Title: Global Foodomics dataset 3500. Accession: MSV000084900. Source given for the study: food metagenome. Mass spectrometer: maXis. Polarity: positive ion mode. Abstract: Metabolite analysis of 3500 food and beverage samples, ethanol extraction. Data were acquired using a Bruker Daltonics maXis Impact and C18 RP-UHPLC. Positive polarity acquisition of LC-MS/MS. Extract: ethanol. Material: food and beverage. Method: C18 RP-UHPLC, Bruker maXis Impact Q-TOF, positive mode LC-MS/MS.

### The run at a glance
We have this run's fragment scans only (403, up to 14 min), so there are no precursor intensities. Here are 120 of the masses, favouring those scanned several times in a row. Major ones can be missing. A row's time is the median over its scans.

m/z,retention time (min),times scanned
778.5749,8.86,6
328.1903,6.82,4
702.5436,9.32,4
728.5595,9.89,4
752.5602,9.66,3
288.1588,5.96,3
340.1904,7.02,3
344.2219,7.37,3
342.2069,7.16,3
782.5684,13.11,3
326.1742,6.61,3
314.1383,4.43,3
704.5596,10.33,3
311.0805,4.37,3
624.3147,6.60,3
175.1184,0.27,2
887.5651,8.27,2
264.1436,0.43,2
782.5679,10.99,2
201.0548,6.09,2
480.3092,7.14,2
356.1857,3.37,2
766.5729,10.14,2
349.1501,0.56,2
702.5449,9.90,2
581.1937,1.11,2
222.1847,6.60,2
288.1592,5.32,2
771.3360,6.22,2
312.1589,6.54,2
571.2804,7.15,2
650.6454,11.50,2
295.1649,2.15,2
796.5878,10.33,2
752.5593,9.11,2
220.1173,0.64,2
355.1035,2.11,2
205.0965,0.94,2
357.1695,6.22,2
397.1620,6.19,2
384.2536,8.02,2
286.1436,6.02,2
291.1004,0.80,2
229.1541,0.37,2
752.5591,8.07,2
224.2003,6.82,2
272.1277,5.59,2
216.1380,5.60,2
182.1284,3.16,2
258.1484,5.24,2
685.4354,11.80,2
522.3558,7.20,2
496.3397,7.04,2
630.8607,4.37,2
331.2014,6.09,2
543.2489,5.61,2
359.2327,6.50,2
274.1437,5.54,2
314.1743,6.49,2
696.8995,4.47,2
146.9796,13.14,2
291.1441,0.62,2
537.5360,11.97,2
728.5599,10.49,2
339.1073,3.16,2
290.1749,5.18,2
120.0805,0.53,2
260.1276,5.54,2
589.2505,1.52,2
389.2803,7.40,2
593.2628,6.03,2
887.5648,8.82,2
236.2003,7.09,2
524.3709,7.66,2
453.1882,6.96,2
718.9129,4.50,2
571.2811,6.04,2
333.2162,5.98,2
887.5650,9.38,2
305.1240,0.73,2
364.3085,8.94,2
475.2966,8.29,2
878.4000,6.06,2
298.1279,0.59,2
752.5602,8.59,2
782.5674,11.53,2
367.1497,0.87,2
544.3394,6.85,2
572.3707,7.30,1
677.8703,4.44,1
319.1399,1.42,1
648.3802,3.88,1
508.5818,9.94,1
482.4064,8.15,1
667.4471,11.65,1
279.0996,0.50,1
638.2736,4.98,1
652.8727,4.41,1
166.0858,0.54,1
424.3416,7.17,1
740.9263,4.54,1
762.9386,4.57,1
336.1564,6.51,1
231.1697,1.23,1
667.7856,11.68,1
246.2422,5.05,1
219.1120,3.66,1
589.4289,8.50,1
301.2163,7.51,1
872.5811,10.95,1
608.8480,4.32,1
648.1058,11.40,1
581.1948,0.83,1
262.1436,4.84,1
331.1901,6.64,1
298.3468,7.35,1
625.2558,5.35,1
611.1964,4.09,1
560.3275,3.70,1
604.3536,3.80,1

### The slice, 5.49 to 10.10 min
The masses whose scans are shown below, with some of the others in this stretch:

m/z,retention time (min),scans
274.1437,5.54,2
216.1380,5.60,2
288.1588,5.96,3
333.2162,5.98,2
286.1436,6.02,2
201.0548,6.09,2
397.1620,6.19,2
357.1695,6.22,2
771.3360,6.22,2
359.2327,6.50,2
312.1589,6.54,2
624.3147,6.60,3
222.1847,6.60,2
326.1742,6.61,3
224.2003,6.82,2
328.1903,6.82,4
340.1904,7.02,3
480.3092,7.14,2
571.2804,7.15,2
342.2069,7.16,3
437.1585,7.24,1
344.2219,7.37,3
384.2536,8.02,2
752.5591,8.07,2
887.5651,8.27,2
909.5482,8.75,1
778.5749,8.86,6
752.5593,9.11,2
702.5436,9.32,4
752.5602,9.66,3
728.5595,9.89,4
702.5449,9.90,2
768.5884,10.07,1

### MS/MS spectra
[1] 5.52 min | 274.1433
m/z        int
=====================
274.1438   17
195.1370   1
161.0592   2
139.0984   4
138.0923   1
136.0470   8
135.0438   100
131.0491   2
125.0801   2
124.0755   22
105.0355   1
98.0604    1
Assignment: [M+H]+ of C16H19NO3, probably Piperamide-C5:1, O=C(C=CCCc1ccc2c(c1)OCO2)N1CCCC1.
Structure candidates for C16H19NO3 [M+H]+, most likely first:
Piperamide-C5:1, O=C(C=CCCc1ccc2c(c1)OCO2)N1CCCC1 0.71
not listed 0.29
Annotated peaks:
124.0755 = C7H10NO+ (*C=CC(=O)N1CCCC1)
135.0438 = C8H7O2+ methylenedioxybenzyl or methoxybenzoyl
274.1438 = precursor

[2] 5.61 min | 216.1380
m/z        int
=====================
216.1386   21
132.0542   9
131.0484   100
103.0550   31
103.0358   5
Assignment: Ion formula probably C14H18NO+. This spectrum alone may not be enough to confirm it.
Annotated peaks:
131.0484 = C9H7O+ (C5H11N lost)
216.1386 = precursor

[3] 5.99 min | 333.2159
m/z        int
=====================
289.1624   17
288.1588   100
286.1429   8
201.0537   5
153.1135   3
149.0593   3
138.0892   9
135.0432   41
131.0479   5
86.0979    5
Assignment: Ion formula probably C19H29N2O3+.
Annotated peaks:
131.0479 = C9H7O+
135.0432 = C8H7O2+
288.1588 = C17H22NO3+ (C2H7N lost)

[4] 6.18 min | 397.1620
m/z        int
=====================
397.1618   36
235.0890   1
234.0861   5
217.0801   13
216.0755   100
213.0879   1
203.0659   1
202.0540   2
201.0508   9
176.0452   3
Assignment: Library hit: 4-[2-(2,6-dimethoxy-4-prop-2-enylphenoxy)-1-hydroxypropyl]-2-methoxyphenol; C21H26O6; [M+Na]+; C=CCc1cc(OC)c(OC(C)C(O)c2ccc(O)c(OC)c2)c(OC)c1. Belongs to Lignans, neolignans and related compounds.
Annotated peaks:
201.0508 = C10H10NaO3+
213.0879 = C12H14NaO2+
216.0755 = C11H13NaO3+•
397.1618 = precursor

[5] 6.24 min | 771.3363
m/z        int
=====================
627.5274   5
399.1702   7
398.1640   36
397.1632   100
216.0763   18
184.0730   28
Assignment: Elutes with scan 4, and together they fit one molecule, C21H26O6, as [M+Na]+ there and [2M+Na]+ here. So this ion is probably C42H52NaO12+.

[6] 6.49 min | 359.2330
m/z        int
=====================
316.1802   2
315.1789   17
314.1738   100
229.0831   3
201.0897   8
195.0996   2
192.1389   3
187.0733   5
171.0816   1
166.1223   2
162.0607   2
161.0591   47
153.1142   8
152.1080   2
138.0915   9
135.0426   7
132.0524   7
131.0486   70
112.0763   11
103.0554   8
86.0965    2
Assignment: Ranked ion formulas (unconfirmed): C21H31N2O3+ 0.62. The first would be C21H30N2O3 as [M+H]+. Assuming C21H31N2O3+: peaks explained: 314.1738 C19H24NO3+, 201.0897 C13H13O2+, 161.0591 C10H9O2+, 138.0915 C8H12NO+, 131.0486 C9H7O+, 112.0763 C6H10NO+. Losses from the precursor: C2H7N to 314.1738.

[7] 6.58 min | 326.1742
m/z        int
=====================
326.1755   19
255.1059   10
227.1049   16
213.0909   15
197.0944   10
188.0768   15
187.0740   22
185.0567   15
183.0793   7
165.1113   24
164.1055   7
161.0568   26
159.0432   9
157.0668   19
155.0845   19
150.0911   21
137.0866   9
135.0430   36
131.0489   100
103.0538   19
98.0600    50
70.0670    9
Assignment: Tentatively O=C(C=CC=CCCC=Cc1ccc2c(c1)OCO2)N1CCCC1 (C20H23NO3, [M+H]+). Likely class: Benzodioxoles.
Structure candidates for C20H23NO3 [M+H]+, most likely first:
O=C(C=CC=CCCC=Cc1ccc2c(c1)OCO2)N1CCCC1 0.52
not listed 0.48
Annotated peaks:
98.0600 = C5H8NO+
103.0538 = C8H7+
131.0489 = C9H7O+
135.0430 = C8H7O2+
150.0911 = C9H12NO+
155.0845 = C12H11+
159.0432 = C10H7O2+
183.0793 = C13H11O+
187.0740 = C12H11O2+
213.0909 = C14H13O2+
227.1049 = C15H15O2+ (C5H9NO lost)
326.1755 = precursor

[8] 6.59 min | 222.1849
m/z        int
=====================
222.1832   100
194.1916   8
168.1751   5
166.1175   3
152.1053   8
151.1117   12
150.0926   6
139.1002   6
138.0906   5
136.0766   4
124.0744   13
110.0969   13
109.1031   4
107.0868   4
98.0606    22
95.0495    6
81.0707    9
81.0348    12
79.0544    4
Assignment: Ion formula probably C14H24NO+. This spectrum alone may not be enough to confirm it.

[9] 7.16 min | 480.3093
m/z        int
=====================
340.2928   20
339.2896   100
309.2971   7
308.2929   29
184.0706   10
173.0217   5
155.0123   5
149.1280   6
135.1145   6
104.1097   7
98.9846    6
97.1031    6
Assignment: Ion formula C23H47NO7P+; adduct and structure open. Likely class: Glycerophospholipids. This scan alone may not settle the call.
Annotated peaks:
98.9846 = H4O4P+
308.2929 = C20H38NO+
339.2896 = C21H39O3+

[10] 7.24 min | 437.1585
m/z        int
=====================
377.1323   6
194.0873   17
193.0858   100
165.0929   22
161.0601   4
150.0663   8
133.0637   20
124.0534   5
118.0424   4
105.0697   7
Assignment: [M+Na]+ of C23H26O7, probably C=CCc1cc(OC)c(OC(C)C(OC(C)=O)c2ccc3c(c2)OCO3)c(OC)c1. Likely class: Benzene and substituted derivatives.
Structure candidates for C23H26O7 [M+Na]+, most likely first:
C=CCc1cc(OC)c(OC(C)C(OC(C)=O)c2ccc3c(c2)OCO3)c(OC)c1 0.71
not listed 0.29
Annotated peaks:
105.0697 = C8H9+
133.0637 = C9H9O+
161.0601 = C10H9O2+
193.0858 = C11H13O3+ (*Oc1c(OC)cc(CC=C)cc1OC)

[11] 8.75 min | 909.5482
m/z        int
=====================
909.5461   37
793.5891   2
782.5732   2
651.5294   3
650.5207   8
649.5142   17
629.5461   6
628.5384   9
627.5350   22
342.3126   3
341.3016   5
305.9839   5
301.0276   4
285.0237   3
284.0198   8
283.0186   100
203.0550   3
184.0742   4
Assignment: Likely formula C47H83O13P ([M+Na]+, ion C47H83NaO13P+).
Annotated peaks:
283.0186 = C6H13NaO9P+
627.5350 = C41H71O4+
909.5461 = precursor

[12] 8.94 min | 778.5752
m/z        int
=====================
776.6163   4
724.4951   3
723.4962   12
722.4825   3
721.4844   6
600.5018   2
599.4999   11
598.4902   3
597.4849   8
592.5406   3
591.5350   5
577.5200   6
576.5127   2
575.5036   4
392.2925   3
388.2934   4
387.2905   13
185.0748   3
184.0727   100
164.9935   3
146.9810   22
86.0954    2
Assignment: Ion formula probably C45H81NO7P+.
Annotated peaks:
184.0727 = C5H15NO4P+
591.5350 = C38H71O4+
599.4999 = C39H67O4+

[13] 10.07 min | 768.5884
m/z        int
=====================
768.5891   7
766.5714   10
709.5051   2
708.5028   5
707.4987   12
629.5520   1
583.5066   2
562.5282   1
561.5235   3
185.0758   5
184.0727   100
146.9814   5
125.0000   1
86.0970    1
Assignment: Ion formula probably C44H83NO7P+. This ion alone may not settle the call.
Annotated peaks:
184.0727 = C5H15NO4P+
768.5891 = precursor

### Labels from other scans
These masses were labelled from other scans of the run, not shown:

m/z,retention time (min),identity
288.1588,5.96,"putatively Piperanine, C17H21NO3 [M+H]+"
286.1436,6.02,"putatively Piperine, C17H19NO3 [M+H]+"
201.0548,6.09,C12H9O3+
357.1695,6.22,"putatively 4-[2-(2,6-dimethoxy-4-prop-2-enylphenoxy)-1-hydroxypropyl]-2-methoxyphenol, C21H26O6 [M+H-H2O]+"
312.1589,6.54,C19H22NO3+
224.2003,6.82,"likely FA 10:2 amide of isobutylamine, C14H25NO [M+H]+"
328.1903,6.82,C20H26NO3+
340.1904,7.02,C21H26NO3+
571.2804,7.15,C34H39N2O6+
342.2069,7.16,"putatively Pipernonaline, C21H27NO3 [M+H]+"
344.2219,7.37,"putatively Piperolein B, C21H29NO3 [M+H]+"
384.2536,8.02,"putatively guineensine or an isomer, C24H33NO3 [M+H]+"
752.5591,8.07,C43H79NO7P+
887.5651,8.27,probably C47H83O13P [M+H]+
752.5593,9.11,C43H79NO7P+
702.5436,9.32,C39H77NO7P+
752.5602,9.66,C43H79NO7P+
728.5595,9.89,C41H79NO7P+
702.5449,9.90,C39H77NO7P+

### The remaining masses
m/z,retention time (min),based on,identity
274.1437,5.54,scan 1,"likely Piperamide-C5:1, C16H19NO3 [M+H]+"
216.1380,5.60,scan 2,tentatively C14H18NO+
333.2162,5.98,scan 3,tentatively C19H29N2O3+
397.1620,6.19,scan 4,"putatively 4-[2-(2,6-dimethoxy-4-prop-2-enylphenoxy)-1-hydroxypropyl]-2-methoxyphenol, C21H26O6 [M+Na]+"
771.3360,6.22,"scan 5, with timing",probably [2M+Na]+ of the molecule that gives 397.1620 (C21H26O6)
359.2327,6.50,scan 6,unassigned
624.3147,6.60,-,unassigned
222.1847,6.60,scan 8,tentatively C14H24NO+
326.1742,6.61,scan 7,"tentatively O=C(C=CC=CCCC=Cc1ccc2c(c1)OCO2)N1CCCC1, C20H23NO3 [M+H]+"
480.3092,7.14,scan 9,probably C23H47NO7P+
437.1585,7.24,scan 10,"likely C=CCc1cc(OC)c(OC(C)C(OC(C)=O)c2ccc3c(c2)OCO3)c(OC)c1, C23H26O7 [M+Na]+"
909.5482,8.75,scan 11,probably C47H83O13P [M+Na]+
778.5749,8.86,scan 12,tentatively C45H81NO7P+
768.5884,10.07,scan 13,tentatively C44H83NO7P+

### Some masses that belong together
- At 6.19 min, 2 masses probably come from one molecule, putatively 4-[2-(2,6-dimethoxy-4-prop-2-enylphenoxy)-1-hydroxypropyl]-2-methoxyphenol (C21H26O6): 397.1620 [M+Na]+ and 771.3360 [2M+Na]+.